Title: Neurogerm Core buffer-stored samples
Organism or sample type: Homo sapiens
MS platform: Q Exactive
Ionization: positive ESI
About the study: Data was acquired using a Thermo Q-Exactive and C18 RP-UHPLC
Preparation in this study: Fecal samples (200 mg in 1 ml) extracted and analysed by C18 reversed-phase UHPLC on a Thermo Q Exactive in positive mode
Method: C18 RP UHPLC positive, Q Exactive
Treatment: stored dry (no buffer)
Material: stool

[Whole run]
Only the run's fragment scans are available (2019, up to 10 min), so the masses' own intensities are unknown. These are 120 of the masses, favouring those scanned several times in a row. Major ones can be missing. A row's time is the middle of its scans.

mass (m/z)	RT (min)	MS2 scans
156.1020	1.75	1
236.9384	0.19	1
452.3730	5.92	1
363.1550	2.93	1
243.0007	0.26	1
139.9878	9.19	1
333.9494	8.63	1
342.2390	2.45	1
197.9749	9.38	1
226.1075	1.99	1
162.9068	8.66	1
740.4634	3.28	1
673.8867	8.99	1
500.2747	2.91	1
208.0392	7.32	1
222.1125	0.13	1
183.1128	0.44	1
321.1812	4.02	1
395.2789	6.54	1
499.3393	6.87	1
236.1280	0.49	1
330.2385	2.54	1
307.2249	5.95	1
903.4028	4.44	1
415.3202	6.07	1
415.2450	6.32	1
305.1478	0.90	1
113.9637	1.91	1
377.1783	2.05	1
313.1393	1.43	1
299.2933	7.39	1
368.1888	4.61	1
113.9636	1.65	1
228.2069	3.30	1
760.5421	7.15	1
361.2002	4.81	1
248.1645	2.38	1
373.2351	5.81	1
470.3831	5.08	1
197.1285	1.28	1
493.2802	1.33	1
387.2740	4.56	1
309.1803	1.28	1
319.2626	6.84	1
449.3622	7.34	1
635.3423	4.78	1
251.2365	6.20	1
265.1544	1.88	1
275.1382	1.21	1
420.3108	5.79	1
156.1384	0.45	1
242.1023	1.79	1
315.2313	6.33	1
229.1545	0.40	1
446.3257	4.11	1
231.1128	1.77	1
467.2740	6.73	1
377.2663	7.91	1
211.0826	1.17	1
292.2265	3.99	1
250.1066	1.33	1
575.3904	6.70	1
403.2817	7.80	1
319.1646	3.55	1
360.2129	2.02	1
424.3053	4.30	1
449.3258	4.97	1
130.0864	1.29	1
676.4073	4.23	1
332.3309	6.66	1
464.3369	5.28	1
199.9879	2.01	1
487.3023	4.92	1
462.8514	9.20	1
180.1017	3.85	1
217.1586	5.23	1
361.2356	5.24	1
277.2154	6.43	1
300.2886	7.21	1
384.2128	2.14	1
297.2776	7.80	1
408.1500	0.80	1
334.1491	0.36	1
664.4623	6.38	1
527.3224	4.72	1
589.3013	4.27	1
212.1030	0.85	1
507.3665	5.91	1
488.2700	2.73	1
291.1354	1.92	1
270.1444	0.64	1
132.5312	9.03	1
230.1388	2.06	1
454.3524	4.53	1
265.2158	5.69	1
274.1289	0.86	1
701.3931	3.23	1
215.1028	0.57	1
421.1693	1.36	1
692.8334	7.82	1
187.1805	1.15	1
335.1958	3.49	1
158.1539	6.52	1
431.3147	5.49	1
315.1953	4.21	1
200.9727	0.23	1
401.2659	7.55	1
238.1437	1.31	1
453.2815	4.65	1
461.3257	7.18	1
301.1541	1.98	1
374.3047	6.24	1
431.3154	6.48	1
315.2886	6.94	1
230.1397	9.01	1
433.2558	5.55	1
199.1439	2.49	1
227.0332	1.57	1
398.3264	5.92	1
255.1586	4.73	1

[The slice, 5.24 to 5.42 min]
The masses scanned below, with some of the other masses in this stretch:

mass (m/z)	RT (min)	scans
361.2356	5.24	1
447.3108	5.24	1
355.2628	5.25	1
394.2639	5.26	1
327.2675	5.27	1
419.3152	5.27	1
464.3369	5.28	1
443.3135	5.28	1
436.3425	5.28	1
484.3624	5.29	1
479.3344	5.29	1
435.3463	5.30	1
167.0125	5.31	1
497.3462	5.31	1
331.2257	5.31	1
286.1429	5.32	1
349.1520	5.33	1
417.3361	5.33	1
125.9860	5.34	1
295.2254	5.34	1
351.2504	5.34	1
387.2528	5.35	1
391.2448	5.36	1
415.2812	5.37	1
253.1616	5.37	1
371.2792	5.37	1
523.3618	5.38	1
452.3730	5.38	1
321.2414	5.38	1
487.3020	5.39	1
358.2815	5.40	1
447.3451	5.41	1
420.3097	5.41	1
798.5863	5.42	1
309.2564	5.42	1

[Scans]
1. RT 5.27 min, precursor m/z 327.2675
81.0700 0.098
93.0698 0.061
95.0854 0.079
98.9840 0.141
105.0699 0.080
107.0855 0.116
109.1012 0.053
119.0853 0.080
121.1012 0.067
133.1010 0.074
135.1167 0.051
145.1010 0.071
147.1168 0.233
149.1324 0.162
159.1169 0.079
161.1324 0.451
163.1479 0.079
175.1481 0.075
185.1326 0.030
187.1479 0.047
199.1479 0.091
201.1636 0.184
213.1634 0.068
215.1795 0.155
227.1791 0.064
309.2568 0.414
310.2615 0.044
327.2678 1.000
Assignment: Ion formula C23H35O+; adduct and structure open. Likely class: Steroids and steroid derivatives.
Peak assignments:
327.2678 C23H35O+ (precursor)
309.2568 C23H33+ loss of H2O
227.1791 C17H23+
215.1795 C16H23+
213.1634 C16H21+
201.1636 C15H21+
199.1479 C15H19+
187.1479 C14H19+
185.1326 C14H17+
175.1481 C13H19+
163.1479 C12H19+
161.1324 C12H17+
159.1169 C12H15+
149.1324 C11H17+
147.1168 C11H15+
145.1010 C11H13+
135.1167 C10H15+
133.1010 C10H13+
121.1012 C9H13+
119.0853 C9H11+
109.1012 C8H13+
107.0855 C8H11+
105.0699 C8H9+
95.0854 C7H11+
93.0698 C7H9+
81.0700 C6H9+

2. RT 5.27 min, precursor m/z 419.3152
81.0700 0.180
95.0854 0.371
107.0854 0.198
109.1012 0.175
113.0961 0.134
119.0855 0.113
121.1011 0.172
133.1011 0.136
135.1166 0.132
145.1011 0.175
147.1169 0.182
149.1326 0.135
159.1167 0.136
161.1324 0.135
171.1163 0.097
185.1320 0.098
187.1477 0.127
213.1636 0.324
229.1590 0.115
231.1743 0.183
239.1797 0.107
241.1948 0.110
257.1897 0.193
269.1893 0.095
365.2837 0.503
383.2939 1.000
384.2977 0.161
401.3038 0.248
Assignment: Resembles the [M+H-2H2O]+ spectrum of 5beta-Bufol (CC(CCCC(C)(O)CO)C1CCC2C3C(O)CC4CC(O)CCC4(C)C3CC(O)C12C, m/z 417.3363); the precursor differs by +O -CH2. That gives C26H43O4+. The scaffold is a hypothesis.
Peak assignments:
401.3038 C26H41O3+ loss of H2O
383.2939 C26H39O2+ loss of 2 H2O
365.2837 C26H37O+ loss of 3 H2O
257.1897 C18H25O+
241.1948 C18H25+
229.1590 C16H21O+
213.1636 C16H21+
187.1477 C14H19+
185.1320 C14H17+
171.1163 C13H15+
161.1324 C12H17+
159.1167 C12H15+
149.1326 C11H17+
147.1169 C11H15+
145.1011 C11H13+
135.1166 C10H15+
133.1011 C10H13+
121.1011 C9H13+
119.0855 C9H11+
109.1012 C8H13+
107.0854 C8H11+
95.0854 C7H11+

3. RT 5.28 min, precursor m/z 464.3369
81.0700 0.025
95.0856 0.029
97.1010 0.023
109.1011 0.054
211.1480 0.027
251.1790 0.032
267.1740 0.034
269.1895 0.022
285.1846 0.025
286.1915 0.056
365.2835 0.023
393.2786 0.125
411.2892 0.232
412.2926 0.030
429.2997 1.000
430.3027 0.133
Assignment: Likely formula C27H42O5 ([M+NH4]+, ion C27H46NO5+). Likely class: Steroids and steroid derivatives.
Peak assignments:
429.2997 C27H41O4+ loss of H2O + NH3
411.2892 C27H39O3+ loss of 2 H2O + NH3
393.2786 C27H37O2+
109.1011 C8H13+

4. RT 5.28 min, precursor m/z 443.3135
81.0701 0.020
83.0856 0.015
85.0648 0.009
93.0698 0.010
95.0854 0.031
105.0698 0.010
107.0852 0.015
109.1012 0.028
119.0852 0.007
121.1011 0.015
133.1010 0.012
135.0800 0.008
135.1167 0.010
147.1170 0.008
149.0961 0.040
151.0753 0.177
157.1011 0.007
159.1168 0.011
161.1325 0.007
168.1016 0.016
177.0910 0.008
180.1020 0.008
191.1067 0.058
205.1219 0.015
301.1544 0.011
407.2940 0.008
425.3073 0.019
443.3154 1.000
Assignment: Ion formula C28H43O4+; adduct and structure open. Likely class: Prenol lipids.
Chance of each structure for C28H42O4 [M+H]+:
CC(=CCCC(C)=CCCC1(C)CCc2cc(O)c(C)c(C)c2O1)CCC=C(CO)CO 0.10
CC(=CCCC1(C)CCc2c(C)c(O)cc(C)c2O1)CCC=C(C)CCCC(C)C(=O)O 0.04
COc1cc(C)c2c(c1)CCC(C)(CCC=C(C)CCC=C(C)CCCC(C)C(=O)O)O2 0.03
none of these 0.83
Peak assignments:
443.3154 C28H43O4+ (precursor)
425.3073 C28H41O3+ loss of H2O
407.2940 C28H39O2+ loss of 2 H2O
205.1219 C13H17O2+
191.1067 C12H15O2+
177.0910 C11H13O2+
161.1325 C12H17+
159.1168 C12H15+
157.1011 C12H13+
151.0753 C9H11O2+
149.0961 C10H13O+
147.1170 C11H15+
135.1167 C10H15+
135.0800 C9H11O+
133.1010 C10H13+
121.1011 C9H13+
119.0852 C9H11+
109.1012 C8H13+
107.0852 C8H11+
105.0698 C8H9+
95.0854 C7H11+
93.0698 C7H9+
85.0648 C5H9O+
83.0856 C6H11+
81.0701 C6H9+

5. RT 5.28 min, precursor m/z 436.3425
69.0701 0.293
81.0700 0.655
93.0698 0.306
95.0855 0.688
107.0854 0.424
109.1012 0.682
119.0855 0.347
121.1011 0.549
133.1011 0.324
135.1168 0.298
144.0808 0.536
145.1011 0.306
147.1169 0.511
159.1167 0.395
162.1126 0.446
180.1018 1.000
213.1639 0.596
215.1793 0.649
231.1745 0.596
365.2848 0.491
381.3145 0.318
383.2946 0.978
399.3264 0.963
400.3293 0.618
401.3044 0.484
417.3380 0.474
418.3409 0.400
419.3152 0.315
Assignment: Ion formula C26H46NO4+; adduct and structure open.
Peak assignments:
419.3152 C26H43O4+ loss of NH3
401.3044 C26H41O3+ loss of H2O + NH3
383.2946 C26H39O2+ loss of 2 H2O + NH3
365.2848 C26H37O+
231.1745 C16H23O+
215.1793 C16H23+
213.1639 C16H21+
180.1018 C10H14NO2+
162.1126 C7H16NO3+
159.1167 C12H15+
147.1169 C11H15+
145.1011 C11H13+
135.1168 C10H15+
133.1011 C10H13+
121.1011 C9H13+
119.0855 C9H11+
109.1012 C8H13+
107.0854 C8H11+
95.0855 C7H11+
93.0698 C7H9+
81.0700 C6H9+
69.0701 C5H9+

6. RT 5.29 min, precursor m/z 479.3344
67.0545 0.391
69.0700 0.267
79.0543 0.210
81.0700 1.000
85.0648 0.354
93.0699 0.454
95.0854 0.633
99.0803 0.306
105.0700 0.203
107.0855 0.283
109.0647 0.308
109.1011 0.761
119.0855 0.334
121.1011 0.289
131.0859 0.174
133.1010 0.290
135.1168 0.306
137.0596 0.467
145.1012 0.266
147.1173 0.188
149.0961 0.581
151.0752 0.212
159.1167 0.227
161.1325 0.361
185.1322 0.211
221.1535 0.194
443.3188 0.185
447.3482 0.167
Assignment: Likely formula C28H46O6 ([M+H]+, ion C28H47O6+).
Peak assignments:
221.1535 C14H21O2+
185.1322 C14H17+
161.1325 C12H17+
159.1167 C12H15+
151.0752 C9H11O2+
149.0961 C10H13O+
147.1173 C11H15+
145.1012 C11H13+
137.0596 C8H9O2+
135.1168 C10H15+
133.1010 C10H13+
131.0859 C10H11+
121.1011 C9H13+
119.0855 C9H11+
109.1011 C8H13+
109.0647 C7H9O+
107.0855 C8H11+
105.0700 C8H9+
99.0803 C6H11O+
95.0854 C7H11+
93.0699 C7H9+
85.0648 C5H9O+
81.0700 C6H9+
79.0543 C6H7+
69.0700 C5H9+
67.0545 C5H7+

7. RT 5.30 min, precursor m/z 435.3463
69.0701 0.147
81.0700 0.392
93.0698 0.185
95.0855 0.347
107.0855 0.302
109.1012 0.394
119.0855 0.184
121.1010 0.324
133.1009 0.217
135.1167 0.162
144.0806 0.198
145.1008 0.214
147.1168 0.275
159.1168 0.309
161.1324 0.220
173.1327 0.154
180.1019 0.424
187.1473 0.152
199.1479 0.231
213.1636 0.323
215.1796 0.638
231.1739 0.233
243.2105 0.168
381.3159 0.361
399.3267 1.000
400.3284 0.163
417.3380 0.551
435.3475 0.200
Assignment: Ion formula C27H47O4+; adduct and structure open. Likely class: Steroids and steroid derivatives.
Peak assignments:
435.3475 C27H47O4+ (precursor)
417.3380 C27H45O3+ loss of H2O
399.3267 C27H43O2+ loss of 2 H2O
381.3159 C27H41O+ loss of 3 H2O
243.2105 C18H27+
231.1739 C16H23O+
215.1796 C16H23+
213.1636 C16H21+
199.1479 C15H19+
187.1473 C14H19+
173.1327 C13H17+
161.1324 C12H17+
159.1168 C12H15+
147.1168 C11H15+
145.1008 C11H13+
135.1167 C10H15+
133.1009 C10H13+
121.1010 C9H13+
119.0855 C9H11+
109.1012 C8H13+
107.0855 C8H11+
95.0855 C7H11+
93.0698 C7H9+
81.0700 C6H9+
69.0701 C5H9+

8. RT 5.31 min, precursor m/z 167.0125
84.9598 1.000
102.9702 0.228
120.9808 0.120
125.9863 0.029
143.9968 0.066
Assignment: Reads as inorganic or metal-containing ion.

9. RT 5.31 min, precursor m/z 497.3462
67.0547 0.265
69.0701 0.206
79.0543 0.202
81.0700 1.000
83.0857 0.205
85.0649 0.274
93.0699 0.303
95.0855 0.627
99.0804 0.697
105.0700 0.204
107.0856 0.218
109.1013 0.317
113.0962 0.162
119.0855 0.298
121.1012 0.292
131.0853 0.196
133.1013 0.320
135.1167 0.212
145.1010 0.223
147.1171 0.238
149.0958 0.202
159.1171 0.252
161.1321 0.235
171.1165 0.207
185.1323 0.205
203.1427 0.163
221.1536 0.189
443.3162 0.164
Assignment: Ion formula probably C28H49O7+. Another ion of the same compound would help confirm this.
Peak assignments:
443.3162 C28H43O4+ loss of 3 H2O
221.1536 C14H21O2+
203.1427 C14H19O+
185.1323 C14H17+
171.1165 C13H15+
161.1321 C12H17+
159.1171 C12H15+
149.0958 C10H13O+
147.1171 C11H15+
145.1010 C11H13+
135.1167 C10H15+
133.1013 C10H13+
131.0853 C10H11+
121.1012 C9H13+
119.0855 C9H11+
113.0962 C7H13O+
109.1013 C8H13+
107.0856 C8H11+
105.0700 C8H9+
99.0804 C6H11O+
95.0855 C7H11+
93.0699 C7H9+
85.0649 C5H9O+
83.0857 C6H11+
81.0700 C6H9+
79.0543 C6H7+
69.0701 C5H9+
67.0547 C5H7+

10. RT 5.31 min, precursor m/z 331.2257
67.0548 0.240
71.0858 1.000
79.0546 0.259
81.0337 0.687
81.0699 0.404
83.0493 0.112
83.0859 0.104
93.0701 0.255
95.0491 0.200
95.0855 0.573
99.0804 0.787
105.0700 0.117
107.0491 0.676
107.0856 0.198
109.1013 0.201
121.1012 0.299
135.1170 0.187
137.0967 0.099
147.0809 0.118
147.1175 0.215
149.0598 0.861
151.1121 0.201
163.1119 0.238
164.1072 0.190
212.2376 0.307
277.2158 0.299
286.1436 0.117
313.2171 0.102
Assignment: Likely formula C21H30O3 ([M+H]+, ion C21H31O3+).
Peak assignments:
313.2171 C21H29O2+ loss of H2O
277.2158 C18H29O2+ loss of C3H2O
163.1119 C11H15O+
151.1121 C10H15O+
149.0598 C9H9O2+
147.1175 C11H15+
147.0809 C10H11O+
137.0967 C9H13O+
135.1170 C10H15+
121.1012 C9H13+
109.1013 C8H13+
107.0856 C8H11+
107.0491 C7H7O+
105.0700 C8H9+
99.0804 C6H11O+
95.0855 C7H11+
95.0491 C6H7O+
93.0701 C7H9+
83.0859 C6H11+
83.0493 C5H7O+
81.0699 C6H9+
81.0337 C5H5O+
79.0546 C6H7+
71.0858 C5H11+
67.0548 C5H7+

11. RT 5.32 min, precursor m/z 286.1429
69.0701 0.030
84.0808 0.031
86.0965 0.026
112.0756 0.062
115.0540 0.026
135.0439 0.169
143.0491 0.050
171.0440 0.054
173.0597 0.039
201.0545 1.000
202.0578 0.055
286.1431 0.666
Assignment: Neutral formula C17H19NO3 ([M+H]+); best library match Piperine, SMILES O=C(C=CC=Cc1ccc2c(c1)OCO2)N1CCCCC1. Class: Alkaloids and derivatives.
Peak assignments:
286.1431 C17H20NO3+ (precursor)
201.0545 C12H9O3+ loss of C5H11N
173.0597 C11H9O2+
171.0440 C11H7O2+
143.0491 C10H7O+
135.0439 C8H7O2+
115.0540 C9H7+
112.0756 C6H10NO+
86.0965 C5H12N+
84.0808 C5H10N+ tetrahydropyridinium (piperidine type)
69.0701 C5H9+

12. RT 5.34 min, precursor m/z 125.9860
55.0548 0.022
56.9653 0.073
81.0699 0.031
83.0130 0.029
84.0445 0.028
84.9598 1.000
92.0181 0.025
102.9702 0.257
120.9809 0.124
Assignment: Probably not a sample metabolite as such: calcium adduct ion, CaC3H4NO2+.

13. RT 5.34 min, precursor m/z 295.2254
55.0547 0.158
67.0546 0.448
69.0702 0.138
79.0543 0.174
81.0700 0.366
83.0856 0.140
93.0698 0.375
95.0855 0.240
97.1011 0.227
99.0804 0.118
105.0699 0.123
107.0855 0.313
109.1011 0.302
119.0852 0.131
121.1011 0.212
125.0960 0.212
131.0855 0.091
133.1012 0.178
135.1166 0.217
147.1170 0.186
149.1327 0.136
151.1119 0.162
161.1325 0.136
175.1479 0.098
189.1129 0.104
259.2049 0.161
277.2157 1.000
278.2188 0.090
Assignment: Ion formula C18H31O3+; adduct and structure open.
Peak assignments:
277.2157 C18H29O2+ loss of H2O
259.2049 C18H27O+ loss of 2 H2O
175.1479 C13H19+
161.1325 C12H17+
151.1119 C10H15O+
149.1327 C11H17+
147.1170 C11H15+
135.1166 C10H15+
133.1012 C10H13+
131.0855 C10H11+
125.0960 C8H13O+
121.1011 C9H13+
119.0852 C9H11+
109.1011 C8H13+
107.0855 C8H11+
105.0699 C8H9+
99.0804 C6H11O+
97.1011 C7H13+
95.0855 C7H11+
93.0698 C7H9+
83.0856 C6H11+
81.0700 C6H9+
79.0543 C6H7+
69.0702 C5H9+
67.0546 C5H7+
55.0547 C4H7+

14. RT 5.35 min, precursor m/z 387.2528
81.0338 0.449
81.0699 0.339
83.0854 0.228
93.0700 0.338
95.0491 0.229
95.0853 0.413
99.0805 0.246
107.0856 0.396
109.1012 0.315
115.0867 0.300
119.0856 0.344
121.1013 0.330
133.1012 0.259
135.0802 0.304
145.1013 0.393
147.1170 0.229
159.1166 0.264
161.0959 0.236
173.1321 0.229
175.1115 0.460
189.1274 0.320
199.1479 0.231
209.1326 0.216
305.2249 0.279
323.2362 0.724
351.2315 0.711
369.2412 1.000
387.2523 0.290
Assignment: Ion formula C24H35O4+; adduct and structure open. Likely class: Steroids and steroid derivatives.
Peak assignments:
387.2523 C24H35O4+ (precursor)
369.2412 C24H33O3+ loss of H2O
351.2315 C24H31O2+ loss of 2 H2O
323.2362 C23H31O+ loss of CH2O2 + H2O
305.2249 C23H29+
209.1326 C16H17+
199.1479 C15H19+
189.1274 C13H17O+
175.1115 C12H15O+
173.1321 C13H17+
161.0959 C11H13O+
159.1166 C12H15+
147.1170 C11H15+
145.1013 C11H13+
135.0802 C9H11O+
133.1012 C10H13+
121.1013 C9H13+
119.0856 C9H11+
109.1012 C8H13+
107.0856 C8H11+
99.0805 C6H11O+
95.0853 C7H11+
95.0491 C6H7O+
93.0700 C7H9+
83.0854 C6H11+
81.0699 C6H9+
81.0338 C5H5O+

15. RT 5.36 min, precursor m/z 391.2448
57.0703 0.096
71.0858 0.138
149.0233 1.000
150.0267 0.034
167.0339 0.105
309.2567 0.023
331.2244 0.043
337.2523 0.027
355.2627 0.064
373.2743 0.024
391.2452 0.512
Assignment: Ion formula probably C21H36NaO5+. Another ion of the same compound would help confirm this.
Peak assignments:
391.2452 C21H36NaO5+ (precursor)
331.2244 C19H32NaO3+ loss of C2H4O2
167.0339 C8H7O4+
149.0233 C8H5O3+
71.0858 C5H11+
57.0703 C4H9+

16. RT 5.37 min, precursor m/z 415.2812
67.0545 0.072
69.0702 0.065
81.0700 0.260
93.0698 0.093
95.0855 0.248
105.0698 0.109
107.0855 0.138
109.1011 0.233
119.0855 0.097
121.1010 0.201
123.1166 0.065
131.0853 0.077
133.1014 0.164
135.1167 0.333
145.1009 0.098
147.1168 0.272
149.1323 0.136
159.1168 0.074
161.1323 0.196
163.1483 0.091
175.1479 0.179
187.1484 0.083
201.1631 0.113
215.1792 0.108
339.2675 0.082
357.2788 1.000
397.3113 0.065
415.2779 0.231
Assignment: Likely ChenoDeoxyCholic acid, CC(CCC(=O)O)C1CCC2C3C(O)CC4CC(O)CCC4(C)C3CCC12C or a close isomer (C24H40O4, [M+Na]+). Likely class: Steroids and steroid derivatives.
Peak assignments:
415.2779 C24H40NaO4+ (precursor)
357.2788 C24H37O2+
215.1792 C16H23+
201.1631 C15H21+
187.1484 C14H19+
175.1479 C13H19+
163.1483 C12H19+
161.1323 C12H17+
159.1168 C12H15+
149.1323 C11H17+
147.1168 C11H15+
145.1009 C11H13+
135.1167 C10H15+
133.1014 C10H13+
131.0853 C10H11+
123.1166 C9H15+
121.1010 C9H13+
119.0855 C9H11+
109.1011 C8H13+
107.0855 C8H11+
105.0698 C8H9+
95.0855 C7H11+
93.0698 C7H9+
81.0700 C6H9+
69.0702 C5H9+
67.0545 C5H7+

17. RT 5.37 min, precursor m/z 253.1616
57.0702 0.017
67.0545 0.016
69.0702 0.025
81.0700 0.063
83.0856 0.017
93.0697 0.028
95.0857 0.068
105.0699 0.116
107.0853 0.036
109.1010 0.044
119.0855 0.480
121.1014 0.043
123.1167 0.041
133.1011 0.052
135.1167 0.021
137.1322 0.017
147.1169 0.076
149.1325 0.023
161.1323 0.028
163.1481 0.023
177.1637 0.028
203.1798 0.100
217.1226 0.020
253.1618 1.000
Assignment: Ion formula probably C15H25OS+.
Peak assignments:
253.1618 C15H25OS+ (precursor)
203.1798 C15H23+ loss of H2OS
177.1637 C13H21+ loss of C2H4OS
163.1481 C12H19+ loss of C3H6OS
161.1323 C12H17+ loss of C3H8OS
149.1325 C11H17+
147.1169 C11H15+
135.1167 C10H15+
133.1011 C10H13+
123.1167 C9H15+
121.1014 C9H13+
119.0855 C9H11+
109.1010 C8H13+
107.0853 C8H11+
105.0699 C8H9+
95.0857 C7H11+
93.0697 C7H9+
81.0700 C6H9+
69.0702 C5H9+

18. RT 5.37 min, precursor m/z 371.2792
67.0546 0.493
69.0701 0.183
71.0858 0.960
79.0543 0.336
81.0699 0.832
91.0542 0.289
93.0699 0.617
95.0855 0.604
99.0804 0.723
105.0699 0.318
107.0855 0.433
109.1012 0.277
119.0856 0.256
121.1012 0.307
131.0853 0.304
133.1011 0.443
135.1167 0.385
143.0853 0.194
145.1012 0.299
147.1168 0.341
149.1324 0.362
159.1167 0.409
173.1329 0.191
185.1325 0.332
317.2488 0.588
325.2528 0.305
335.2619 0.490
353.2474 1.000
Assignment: Ion formula probably C21H39O5+. This spectrum alone may not be enough to confirm it.
Peak assignments:
317.2488 C21H33O2+ loss of 3 H2O
185.1325 C14H17+
173.1329 C13H17+
159.1167 C12H15+
149.1324 C11H17+
147.1168 C11H15+
145.1012 C11H13+
143.0853 C11H11+
135.1167 C10H15+
133.1011 C10H13+
131.0853 C10H11+
121.1012 C9H13+
119.0856 C9H11+
109.1012 C8H13+
107.0855 C8H11+
105.0699 C8H9+
99.0804 C6H11O+
95.0855 C7H11+
93.0699 C7H9+
91.0542 C7H7+
81.0699 C6H9+
79.0543 C6H7+
71.0858 C5H11+
69.0701 C5H9+
67.0546 C5H7+

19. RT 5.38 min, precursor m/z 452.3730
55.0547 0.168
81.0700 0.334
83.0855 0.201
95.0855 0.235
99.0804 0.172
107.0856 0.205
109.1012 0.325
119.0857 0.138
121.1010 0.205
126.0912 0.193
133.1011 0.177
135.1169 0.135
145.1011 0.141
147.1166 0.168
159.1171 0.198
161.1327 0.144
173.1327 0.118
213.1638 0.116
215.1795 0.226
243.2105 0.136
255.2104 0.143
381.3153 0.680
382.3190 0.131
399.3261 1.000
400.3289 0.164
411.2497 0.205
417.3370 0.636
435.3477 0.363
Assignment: Ion formula C27H50NO4+; adduct and structure open. Likely class: Steroids and steroid derivatives.
Peak assignments:
435.3477 C27H47O4+ loss of NH3
417.3370 C27H45O3+ loss of H2O + NH3
399.3261 C27H43O2+ loss of 2 H2O + NH3
381.3153 C27H41O+
243.2105 C18H27+
215.1795 C16H23+
213.1638 C16H21+
173.1327 C13H17+
161.1327 C12H17+
159.1171 C12H15+
147.1166 C11H15+
145.1011 C11H13+
135.1169 C10H15+
133.1011 C10H13+
121.1010 C9H13+
119.0857 C9H11+
109.1012 C8H13+
107.0856 C8H11+
99.0804 C6H11O+
95.0855 C7H11+
83.0855 C6H11+
81.0700 C6H9+
55.0547 C4H7+

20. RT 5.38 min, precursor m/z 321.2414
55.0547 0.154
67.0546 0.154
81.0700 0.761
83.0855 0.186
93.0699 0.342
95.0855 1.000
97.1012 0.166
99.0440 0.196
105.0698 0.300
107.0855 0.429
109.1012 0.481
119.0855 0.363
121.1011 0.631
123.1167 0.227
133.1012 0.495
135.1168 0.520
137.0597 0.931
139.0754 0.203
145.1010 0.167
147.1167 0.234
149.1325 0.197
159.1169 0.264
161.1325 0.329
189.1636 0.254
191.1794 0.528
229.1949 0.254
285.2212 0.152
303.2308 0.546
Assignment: Likely formula C20H32O3 ([M+H]+, ion C20H33O3+).
Peak assignments:
303.2308 C20H31O2+ loss of H2O
285.2212 C20H29O+ loss of 2 H2O
229.1949 C17H25+ loss of C3H8O3
191.1794 C14H23+
189.1636 C14H21+
161.1325 C12H17+
159.1169 C12H15+
149.1325 C11H17+
147.1167 C11H15+
145.1010 C11H13+
139.0754 C8H11O2+
137.0597 C8H9O2+
135.1168 C10H15+
133.1012 C10H13+
123.1167 C9H15+
121.1011 C9H13+
119.0855 C9H11+
109.1012 C8H13+
107.0855 C8H11+
105.0698 C8H9+
99.0440 C5H7O2+
97.1012 C7H13+
95.0855 C7H11+
93.0699 C7H9+
83.0855 C6H11+
81.0700 C6H9+
67.0546 C5H7+
55.0547 C4H7+

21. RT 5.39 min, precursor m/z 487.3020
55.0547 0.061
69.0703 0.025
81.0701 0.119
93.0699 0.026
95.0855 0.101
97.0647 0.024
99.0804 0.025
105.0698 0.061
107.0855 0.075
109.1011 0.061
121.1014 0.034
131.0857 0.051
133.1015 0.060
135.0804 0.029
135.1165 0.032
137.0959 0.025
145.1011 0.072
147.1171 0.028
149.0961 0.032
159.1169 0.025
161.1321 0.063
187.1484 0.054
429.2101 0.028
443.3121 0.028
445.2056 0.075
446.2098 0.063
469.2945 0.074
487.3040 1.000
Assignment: Ion formula probably C27H44NaO6+.
Peak assignments:
487.3040 C27H44NaO6+ (precursor)
469.2945 C27H42NaO5+ loss of H2O
443.3121 C26H44NaO4+ loss of CO2
187.1484 C14H19+
161.1321 C12H17+
159.1169 C12H15+
149.0961 C10H13O+
147.1171 C11H15+
145.1011 C11H13+
137.0959 C9H13O+
135.1165 C10H15+
135.0804 C9H11O+
133.1015 C10H13+
131.0857 C10H11+
121.1014 C9H13+
109.1011 C8H13+
107.0855 C8H11+
105.0698 C8H9+
99.0804 C6H11O+
97.0647 C6H9O+
95.0855 C7H11+
93.0699 C7H9+
81.0701 C6H9+
69.0703 C5H9+
55.0547 C4H7+

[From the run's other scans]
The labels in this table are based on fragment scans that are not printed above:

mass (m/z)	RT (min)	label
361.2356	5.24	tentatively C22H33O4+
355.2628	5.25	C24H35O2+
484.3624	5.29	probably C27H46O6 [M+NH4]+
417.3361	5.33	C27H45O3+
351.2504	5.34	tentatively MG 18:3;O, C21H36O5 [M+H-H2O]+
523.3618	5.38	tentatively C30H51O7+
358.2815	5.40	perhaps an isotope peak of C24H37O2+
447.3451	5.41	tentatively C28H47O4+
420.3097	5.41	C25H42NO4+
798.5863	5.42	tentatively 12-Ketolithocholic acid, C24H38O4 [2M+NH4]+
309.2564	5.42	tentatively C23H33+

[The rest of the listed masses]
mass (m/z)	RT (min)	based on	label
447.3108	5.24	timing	probably [M+H]+ of the molecule that gives 464.3369 (C27H42O5)
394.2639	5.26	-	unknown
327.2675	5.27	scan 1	C23H35O+
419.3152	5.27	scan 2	C26H43O4+
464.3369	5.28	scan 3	probably C27H42O5 [M+NH4]+
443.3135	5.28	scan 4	C28H43O4+
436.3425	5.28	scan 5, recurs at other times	C26H46NO4+ (perhaps background, or a peak's tail)
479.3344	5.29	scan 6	probably C28H46O6 [M+H]+
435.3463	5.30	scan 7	C27H47O4+
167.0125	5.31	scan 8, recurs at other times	probably an inorganic or metal-containing ion (perhaps background, or a peak's tail)
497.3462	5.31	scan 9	tentatively C28H49O7+
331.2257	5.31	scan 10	probably C21H30O3 [M+H]+
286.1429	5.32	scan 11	putatively Piperine, C17H19NO3 [M+H]+
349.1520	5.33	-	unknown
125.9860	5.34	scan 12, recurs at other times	probably a calcium adduct ion (perhaps background, or a peak's tail)
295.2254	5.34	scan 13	C18H31O3+
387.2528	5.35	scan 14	C24H35O4+
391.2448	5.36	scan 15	tentatively C21H36NaO5+
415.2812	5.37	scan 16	likely ChenoDeoxyCholic acid or an isomer, C24H40O4 [M+Na]+
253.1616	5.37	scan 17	tentatively C15H25OS+
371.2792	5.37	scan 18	tentatively C21H39O5+
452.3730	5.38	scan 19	C27H50NO4+
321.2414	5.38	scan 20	probably C20H32O3 [M+H]+
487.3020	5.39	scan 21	tentatively C27H44NaO6+

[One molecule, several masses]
- At 5.28 min, 2 masses probably come from one molecule, C27H42O5: 464.3369 [M+NH4]+ and 447.3108 [M+H]+.